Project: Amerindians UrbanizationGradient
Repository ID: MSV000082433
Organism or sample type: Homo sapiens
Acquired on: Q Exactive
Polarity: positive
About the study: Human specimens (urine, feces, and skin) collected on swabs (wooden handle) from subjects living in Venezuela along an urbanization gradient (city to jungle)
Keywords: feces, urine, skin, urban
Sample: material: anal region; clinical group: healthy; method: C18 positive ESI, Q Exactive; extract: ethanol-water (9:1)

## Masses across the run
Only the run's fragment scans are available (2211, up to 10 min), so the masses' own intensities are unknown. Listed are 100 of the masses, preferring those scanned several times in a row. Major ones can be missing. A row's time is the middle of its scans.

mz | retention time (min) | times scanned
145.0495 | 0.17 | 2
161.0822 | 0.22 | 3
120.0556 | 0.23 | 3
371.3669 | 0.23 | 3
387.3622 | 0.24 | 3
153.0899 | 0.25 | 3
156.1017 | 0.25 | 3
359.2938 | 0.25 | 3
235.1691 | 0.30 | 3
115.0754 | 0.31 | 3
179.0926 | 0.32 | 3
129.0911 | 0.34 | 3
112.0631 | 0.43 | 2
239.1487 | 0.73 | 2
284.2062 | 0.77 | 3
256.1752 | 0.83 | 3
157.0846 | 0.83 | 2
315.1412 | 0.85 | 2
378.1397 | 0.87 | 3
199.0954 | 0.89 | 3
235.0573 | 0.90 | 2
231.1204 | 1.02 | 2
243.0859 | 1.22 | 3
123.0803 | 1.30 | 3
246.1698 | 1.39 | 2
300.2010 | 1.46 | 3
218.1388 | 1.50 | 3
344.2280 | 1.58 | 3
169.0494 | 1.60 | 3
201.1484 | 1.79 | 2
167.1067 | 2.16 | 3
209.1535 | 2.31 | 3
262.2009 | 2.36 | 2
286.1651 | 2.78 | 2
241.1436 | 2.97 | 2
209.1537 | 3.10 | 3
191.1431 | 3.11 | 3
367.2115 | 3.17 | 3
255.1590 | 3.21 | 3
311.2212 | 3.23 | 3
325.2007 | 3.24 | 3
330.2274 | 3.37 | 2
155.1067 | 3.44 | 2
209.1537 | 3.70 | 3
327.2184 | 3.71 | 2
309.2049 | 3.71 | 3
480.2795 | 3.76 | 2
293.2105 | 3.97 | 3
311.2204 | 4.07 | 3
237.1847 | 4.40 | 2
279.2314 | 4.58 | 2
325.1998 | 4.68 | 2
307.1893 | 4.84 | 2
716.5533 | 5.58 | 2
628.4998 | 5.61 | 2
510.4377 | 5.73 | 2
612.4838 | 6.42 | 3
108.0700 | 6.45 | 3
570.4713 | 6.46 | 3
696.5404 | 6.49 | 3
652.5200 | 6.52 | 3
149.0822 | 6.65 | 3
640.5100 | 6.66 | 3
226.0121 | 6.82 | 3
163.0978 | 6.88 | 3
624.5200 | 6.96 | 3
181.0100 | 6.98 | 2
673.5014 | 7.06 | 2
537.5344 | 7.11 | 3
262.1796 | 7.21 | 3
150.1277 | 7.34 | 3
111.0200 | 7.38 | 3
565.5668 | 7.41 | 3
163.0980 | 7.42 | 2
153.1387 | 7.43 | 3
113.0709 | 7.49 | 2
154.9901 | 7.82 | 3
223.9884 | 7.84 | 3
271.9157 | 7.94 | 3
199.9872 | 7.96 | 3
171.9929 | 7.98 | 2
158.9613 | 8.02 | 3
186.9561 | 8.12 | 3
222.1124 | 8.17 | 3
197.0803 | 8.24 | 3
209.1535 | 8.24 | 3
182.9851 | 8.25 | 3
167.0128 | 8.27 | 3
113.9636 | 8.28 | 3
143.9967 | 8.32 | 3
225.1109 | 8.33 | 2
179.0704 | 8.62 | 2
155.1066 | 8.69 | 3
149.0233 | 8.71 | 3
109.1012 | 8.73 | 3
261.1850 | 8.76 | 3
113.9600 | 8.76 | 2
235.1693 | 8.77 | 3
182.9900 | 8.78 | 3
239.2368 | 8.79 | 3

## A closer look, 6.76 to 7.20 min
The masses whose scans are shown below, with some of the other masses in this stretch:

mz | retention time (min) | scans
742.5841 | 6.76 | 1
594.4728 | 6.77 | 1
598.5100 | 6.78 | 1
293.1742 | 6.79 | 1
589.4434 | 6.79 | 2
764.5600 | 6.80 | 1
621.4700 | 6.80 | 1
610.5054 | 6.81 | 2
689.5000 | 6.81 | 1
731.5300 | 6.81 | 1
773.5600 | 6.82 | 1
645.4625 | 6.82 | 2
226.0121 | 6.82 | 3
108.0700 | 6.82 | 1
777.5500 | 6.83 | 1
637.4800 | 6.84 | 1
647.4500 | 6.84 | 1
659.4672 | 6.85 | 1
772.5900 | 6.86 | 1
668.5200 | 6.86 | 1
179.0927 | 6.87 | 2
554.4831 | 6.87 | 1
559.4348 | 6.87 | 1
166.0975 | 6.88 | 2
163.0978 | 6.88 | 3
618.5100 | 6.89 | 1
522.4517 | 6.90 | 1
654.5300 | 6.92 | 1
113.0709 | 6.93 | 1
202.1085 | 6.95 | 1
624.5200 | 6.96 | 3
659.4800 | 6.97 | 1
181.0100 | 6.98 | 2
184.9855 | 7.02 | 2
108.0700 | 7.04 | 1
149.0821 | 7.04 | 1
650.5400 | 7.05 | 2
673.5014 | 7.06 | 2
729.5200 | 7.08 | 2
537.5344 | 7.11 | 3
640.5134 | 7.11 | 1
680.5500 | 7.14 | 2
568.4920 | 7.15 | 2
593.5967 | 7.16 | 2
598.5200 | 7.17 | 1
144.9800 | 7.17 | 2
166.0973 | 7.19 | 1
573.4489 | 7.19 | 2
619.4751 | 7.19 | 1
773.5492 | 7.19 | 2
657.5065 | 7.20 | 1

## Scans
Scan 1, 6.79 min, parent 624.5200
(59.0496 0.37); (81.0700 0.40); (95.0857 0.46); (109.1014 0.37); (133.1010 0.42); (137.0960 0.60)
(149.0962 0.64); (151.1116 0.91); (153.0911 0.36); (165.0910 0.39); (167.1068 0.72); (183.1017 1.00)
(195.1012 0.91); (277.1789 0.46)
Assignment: Tentative composition C37H70NO6+.
Annotated peaks:
  59.0496: C3H7O+
  81.0700: C6H9+
  95.0857: C7H11+
  109.1014: C8H13+
  137.0960: C9H13O+
  149.0962: C10H13O+
  151.1116: C10H15O+
  153.0911: C9H13O2+
  165.0910: C10H13O2+
  167.1068: C10H15O2+
  183.1017: C10H15O3+
  195.1012: C11H15O3+
  277.1789: C17H25O3+

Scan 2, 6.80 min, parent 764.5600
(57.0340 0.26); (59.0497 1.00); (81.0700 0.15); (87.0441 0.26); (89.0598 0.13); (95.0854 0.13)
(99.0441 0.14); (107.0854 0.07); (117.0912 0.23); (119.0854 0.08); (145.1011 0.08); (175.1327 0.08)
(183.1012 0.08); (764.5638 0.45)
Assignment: Tentative composition C42H79NNaO9+. This ion alone may not settle the call.
Annotated peaks:
  57.0340: C3H5O+
  59.0497: C3H7O+
  81.0700: C6H9+
  87.0441: C4H7O2+
  95.0854: C7H11+
  99.0441: C5H7O2+
  107.0854: C8H11+
  117.0912: C6H13O2+
  119.0854: C9H11+
  145.1011: C11H13+
  175.1327: C9H19O3+
  183.1012: C10H15O3+
  764.5638: C42H79NNaO9+ (precursor)

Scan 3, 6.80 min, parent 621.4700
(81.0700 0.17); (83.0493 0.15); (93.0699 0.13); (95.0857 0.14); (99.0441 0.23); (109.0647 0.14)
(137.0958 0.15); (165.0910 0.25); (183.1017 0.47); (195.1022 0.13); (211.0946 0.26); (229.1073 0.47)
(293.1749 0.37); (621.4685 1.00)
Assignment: Tentative formulas, best first: C35H66NaO7+ 0.12. Small ions: 99.0441 C5H7O2+, 95.0857 C7H11+, 93.0699 C7H9+, 83.0493 C5H7O+, 81.0700 C6H9+.

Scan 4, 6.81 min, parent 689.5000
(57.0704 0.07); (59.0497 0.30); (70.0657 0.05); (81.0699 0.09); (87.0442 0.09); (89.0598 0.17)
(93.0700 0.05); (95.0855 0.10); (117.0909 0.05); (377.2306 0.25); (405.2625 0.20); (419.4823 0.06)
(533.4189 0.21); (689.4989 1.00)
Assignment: Small ions: 95.0855 C7H11+, 93.0700 C7H9+, 89.0598 C4H9O2+, 87.0442 C4H7O2+, 81.0699 C6H9+, 70.0657 C4H8N+, 59.0497 C3H7O+, 57.0704 C4H9+. Commonly read as 89.0598 (polyethylene glycol unit), 70.0657 (proline immonium), though other structures fit.

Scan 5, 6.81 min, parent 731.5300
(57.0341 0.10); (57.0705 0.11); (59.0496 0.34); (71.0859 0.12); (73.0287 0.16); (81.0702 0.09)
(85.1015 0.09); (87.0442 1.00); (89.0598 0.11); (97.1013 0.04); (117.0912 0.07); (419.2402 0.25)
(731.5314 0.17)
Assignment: Small ions: 117.0912 C6H13O2+, 89.0598 C4H9O2+, 87.0442 C4H7O2+, 85.1015 C6H13+, 81.0702 C6H9+, 73.0287 C3H5O2+, 71.0859 C5H11+, 59.0496 C3H7O+, 57.0705 C4H9+, 57.0341 C3H5O+.

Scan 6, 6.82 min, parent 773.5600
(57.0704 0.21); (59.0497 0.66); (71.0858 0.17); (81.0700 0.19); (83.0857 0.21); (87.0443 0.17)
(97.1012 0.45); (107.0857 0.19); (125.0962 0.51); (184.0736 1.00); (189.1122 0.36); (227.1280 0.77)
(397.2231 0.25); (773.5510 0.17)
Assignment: Small ions: 107.0857 C8H11+, 97.1012 C7H13+, 87.0443 C4H7O2+, 83.0857 C6H11+, 81.0700 C6H9+, 71.0858 C5H11+, 59.0497 C3H7O+, 57.0704 C4H9+.

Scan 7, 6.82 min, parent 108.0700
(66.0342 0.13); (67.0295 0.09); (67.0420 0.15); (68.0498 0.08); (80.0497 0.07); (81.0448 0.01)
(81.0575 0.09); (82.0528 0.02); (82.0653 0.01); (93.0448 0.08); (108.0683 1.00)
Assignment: Small ions: 93.0448 C5H5N2+, 81.0448 C4H5N2+, 80.0497 C5H6N+, 68.0498 C4H6N+, 67.0295 C3H3N2+, 66.0342 C4H4N+.

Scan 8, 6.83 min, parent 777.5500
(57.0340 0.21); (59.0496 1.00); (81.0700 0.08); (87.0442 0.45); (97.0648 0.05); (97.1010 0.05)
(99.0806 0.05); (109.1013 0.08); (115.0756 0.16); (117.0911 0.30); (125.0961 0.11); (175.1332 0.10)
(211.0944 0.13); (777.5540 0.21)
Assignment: Tentative composition C43H78NaO10+.
Annotated peaks:
  57.0340: C3H5O+
  59.0496: C3H7O+
  81.0700: C6H9+
  87.0442: C4H7O2+
  97.0648: C6H9O+
  97.1010: C7H13+
  99.0806: C6H11O+
  109.1013: C8H13+
  115.0756: C6H11O2+
  117.0911: C6H13O2+
  175.1332: C9H19O3+
  211.0944: C9H16NaO4+
  777.5540: C43H78NaO10+ (precursor)

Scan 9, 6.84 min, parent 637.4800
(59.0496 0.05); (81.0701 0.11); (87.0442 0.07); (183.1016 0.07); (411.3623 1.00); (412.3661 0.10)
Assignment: Tentative formulas, best first: C36H65N2O7+ 0.22; C41H65O5+ 0.10; C39H66NaO5+ 0.09. Small ions: 87.0442 C4H7O2+, 81.0701 C6H9+.

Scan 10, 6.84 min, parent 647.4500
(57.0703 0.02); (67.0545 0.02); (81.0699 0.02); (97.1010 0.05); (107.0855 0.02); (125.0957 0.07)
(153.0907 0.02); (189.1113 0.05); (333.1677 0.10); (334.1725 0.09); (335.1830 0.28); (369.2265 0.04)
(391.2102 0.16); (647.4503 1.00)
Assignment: Likely formula C36H64O8 ([M+Na]+, ion C36H64NaO8+).
Annotated peaks:
  57.0703: C4H9+
  67.0545: C5H7+
  81.0699: C6H9+
  97.1010: C7H13+
  107.0855: C8H11+
  153.0907: C9H13O2+
  189.1113: C9H17O4+
  333.1677: C17H26NaO5+
  335.1830: C17H28NaO5+
  391.2102: C20H32NaO6+
  647.4503: C36H64NaO8+ (precursor)

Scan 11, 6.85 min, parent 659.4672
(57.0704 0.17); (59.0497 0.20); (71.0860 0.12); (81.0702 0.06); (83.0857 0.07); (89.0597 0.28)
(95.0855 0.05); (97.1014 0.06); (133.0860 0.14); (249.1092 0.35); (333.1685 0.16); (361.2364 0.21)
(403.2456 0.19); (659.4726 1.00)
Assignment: Small ions: 97.1014 C7H13+, 95.0855 C7H11+, 89.0597 C4H9O2+, 83.0857 C6H11+, 81.0702 C6H9+, 71.0860 C5H11+, 59.0497 C3H7O+, 57.0704 C4H9+. Commonly read as 89.0597 (polyethylene glycol unit), though other structures fit.

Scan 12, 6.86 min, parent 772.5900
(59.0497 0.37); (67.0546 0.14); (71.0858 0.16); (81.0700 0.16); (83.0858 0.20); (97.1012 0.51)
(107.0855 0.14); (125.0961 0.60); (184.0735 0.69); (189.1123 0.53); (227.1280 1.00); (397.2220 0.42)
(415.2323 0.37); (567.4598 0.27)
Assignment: Small ions: 107.0855 C8H11+, 97.1012 C7H13+, 83.0858 C6H11+, 81.0700 C6H9+, 71.0858 C5H11+, 67.0546 C5H7+, 59.0497 C3H7O+.

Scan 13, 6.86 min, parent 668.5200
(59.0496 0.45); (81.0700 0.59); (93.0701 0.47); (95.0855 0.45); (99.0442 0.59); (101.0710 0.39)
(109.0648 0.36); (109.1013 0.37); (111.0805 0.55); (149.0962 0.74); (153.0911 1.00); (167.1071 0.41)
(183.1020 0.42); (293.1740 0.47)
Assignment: Small ions: 149.0962 C10H13O+, 111.0805 C7H11O+, 109.1013 C8H13+, 109.0648 C7H9O+, 101.0710 C4H9N2O+, 99.0442 C5H7O2+, 95.0855 C7H11+, 93.0701 C7H9+, 81.0700 C6H9+, 59.0496 C3H7O+.

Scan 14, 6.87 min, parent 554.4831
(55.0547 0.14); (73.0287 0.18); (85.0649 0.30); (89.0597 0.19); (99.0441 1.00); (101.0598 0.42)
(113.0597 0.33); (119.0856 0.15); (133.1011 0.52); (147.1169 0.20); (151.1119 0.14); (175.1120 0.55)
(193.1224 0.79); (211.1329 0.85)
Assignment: Small ions: 151.1119 C10H15O+, 147.1169 C11H15+, 119.0856 C9H11+, 113.0597 C6H9O2+, 101.0598 C5H9O2+, 99.0441 C5H7O2+, 89.0597 C4H9O2+, 85.0649 C5H9O+, 73.0287 C3H5O2+, 55.0547 C4H7+. Commonly read as 89.0597 (polyethylene glycol unit), though other structures fit.

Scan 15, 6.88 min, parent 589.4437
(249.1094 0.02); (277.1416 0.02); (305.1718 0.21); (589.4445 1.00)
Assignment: Tentative formulas, best first: C34H62NaO6+ 0.14.

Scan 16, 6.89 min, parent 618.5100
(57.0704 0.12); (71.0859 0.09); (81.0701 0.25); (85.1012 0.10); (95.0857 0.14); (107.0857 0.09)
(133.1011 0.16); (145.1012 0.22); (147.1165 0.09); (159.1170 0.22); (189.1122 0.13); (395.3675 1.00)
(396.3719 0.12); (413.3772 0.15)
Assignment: Likely formula C38H64O5 ([M+NH4]+, ion C38H68NO5+).
Annotated peaks:
  57.0704: C4H9+
  71.0859: C5H11+
  81.0701: C6H9+
  85.1012: C6H13+
  95.0857: C7H11+
  107.0857: C8H11+
  145.1012: C11H13+
  147.1165: C11H15+
  159.1170: C12H15+
  189.1122: C9H17O4+
  395.3675: C29H47+
  413.3772: C29H49O+

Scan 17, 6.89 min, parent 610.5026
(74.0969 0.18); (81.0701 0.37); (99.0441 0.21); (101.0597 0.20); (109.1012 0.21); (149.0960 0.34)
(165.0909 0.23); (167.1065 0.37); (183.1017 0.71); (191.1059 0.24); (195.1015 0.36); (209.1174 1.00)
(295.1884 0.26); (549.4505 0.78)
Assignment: Tentative formulas, best first: C36H68NO6+ 0.81. Assuming C36H68NO6+: assigned product ions: 549.4505 C34H61O5+, 209.1174 C12H17O3+, 195.1015 C11H15O3+, 191.1059 C12H15O2+, 183.1017 C10H15O3+, 167.1065 C10H15O2+, 165.0909 C10H13O2+, 149.0960 C10H13O+, 109.1012 C8H13+, 101.0597 C5H9O2+, 99.0441 C5H7O2+, 81.0701 C6H9+.

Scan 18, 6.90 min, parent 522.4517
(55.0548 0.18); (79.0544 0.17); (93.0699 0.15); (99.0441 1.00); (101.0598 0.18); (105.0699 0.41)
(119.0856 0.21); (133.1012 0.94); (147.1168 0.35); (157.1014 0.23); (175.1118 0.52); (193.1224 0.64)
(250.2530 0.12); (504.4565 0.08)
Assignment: Tentative composition C32H60NO4+. This ion alone may not settle the call.
Annotated peaks:
  55.0548: C4H7+
  79.0544: C6H7+
  93.0699: C7H9+
  99.0441: C5H7O2+
  101.0598: C5H9O2+
  105.0699: C8H9+
  119.0856: C9H11+
  147.1168: C11H15+
  157.1014: C12H13+
  175.1118: C12H15O+
  193.1224: C12H17O2+
  250.2530: C17H32N+

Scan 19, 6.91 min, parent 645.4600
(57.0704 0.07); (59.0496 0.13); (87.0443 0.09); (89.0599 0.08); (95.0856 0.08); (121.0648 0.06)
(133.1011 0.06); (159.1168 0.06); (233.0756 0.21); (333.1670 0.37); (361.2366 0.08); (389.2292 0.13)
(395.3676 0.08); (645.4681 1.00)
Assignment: Small ions: 159.1168 C12H15+, 121.0648 C8H9O+, 95.0856 C7H11+, 89.0599 C4H9O2+, 87.0443 C4H7O2+, 59.0496 C3H7O+, 57.0704 C4H9+. Commonly read as 89.0599 (polyethylene glycol unit), though other structures fit.

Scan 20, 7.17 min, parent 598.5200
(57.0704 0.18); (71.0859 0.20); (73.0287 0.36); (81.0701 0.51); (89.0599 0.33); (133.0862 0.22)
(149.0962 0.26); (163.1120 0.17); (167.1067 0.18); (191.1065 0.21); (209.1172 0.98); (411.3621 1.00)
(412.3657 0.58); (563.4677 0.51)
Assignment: Small ions: 163.1120 C11H15O+, 149.0962 C10H13O+, 89.0599 C4H9O2+, 81.0701 C6H9+, 73.0287 C3H5O2+, 71.0859 C5H11+, 57.0704 C4H9+. Commonly read as 89.0599 (polyethylene glycol unit), though other structures fit.

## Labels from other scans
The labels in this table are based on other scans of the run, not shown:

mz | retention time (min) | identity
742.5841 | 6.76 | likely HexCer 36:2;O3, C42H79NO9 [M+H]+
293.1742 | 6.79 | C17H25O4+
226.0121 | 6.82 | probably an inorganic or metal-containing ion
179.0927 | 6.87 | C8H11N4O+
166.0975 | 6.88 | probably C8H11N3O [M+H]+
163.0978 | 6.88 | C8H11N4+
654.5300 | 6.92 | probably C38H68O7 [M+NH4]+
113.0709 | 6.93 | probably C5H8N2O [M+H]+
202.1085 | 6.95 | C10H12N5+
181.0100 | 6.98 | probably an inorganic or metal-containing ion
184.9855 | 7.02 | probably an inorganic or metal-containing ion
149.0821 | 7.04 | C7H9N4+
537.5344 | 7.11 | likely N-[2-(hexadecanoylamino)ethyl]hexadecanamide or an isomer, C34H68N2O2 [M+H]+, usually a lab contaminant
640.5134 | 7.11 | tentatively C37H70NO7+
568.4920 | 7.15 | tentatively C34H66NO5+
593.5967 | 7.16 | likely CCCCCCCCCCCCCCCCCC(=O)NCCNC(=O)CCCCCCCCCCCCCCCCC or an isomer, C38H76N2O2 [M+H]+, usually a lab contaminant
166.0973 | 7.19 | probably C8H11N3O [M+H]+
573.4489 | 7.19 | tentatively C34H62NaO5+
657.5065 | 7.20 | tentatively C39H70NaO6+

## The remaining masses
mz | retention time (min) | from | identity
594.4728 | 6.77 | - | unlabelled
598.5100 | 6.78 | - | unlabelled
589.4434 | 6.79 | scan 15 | unlabelled
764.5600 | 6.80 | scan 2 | tentatively C42H79NNaO9+
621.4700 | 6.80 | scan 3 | unlabelled
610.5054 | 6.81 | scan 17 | unlabelled
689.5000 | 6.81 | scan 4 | unlabelled
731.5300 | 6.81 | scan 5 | unlabelled
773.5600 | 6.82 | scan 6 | unlabelled
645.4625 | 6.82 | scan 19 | unlabelled
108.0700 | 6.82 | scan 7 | unlabelled
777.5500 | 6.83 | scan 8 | tentatively C43H78NaO10+
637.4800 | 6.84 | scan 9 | unlabelled
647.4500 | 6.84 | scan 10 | probably C36H64O8 [M+Na]+
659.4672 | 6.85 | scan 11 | unlabelled
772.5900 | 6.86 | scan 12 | unlabelled
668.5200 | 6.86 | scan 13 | unlabelled
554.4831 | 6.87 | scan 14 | unlabelled
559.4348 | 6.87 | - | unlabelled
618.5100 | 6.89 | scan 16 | probably C38H64O5 [M+NH4]+
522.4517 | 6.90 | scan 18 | tentatively C32H60NO4+
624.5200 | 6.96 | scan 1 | tentatively C37H70NO6+
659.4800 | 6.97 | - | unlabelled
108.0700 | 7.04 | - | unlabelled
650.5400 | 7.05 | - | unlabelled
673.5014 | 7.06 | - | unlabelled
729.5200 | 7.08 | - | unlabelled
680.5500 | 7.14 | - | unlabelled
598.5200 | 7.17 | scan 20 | unlabelled
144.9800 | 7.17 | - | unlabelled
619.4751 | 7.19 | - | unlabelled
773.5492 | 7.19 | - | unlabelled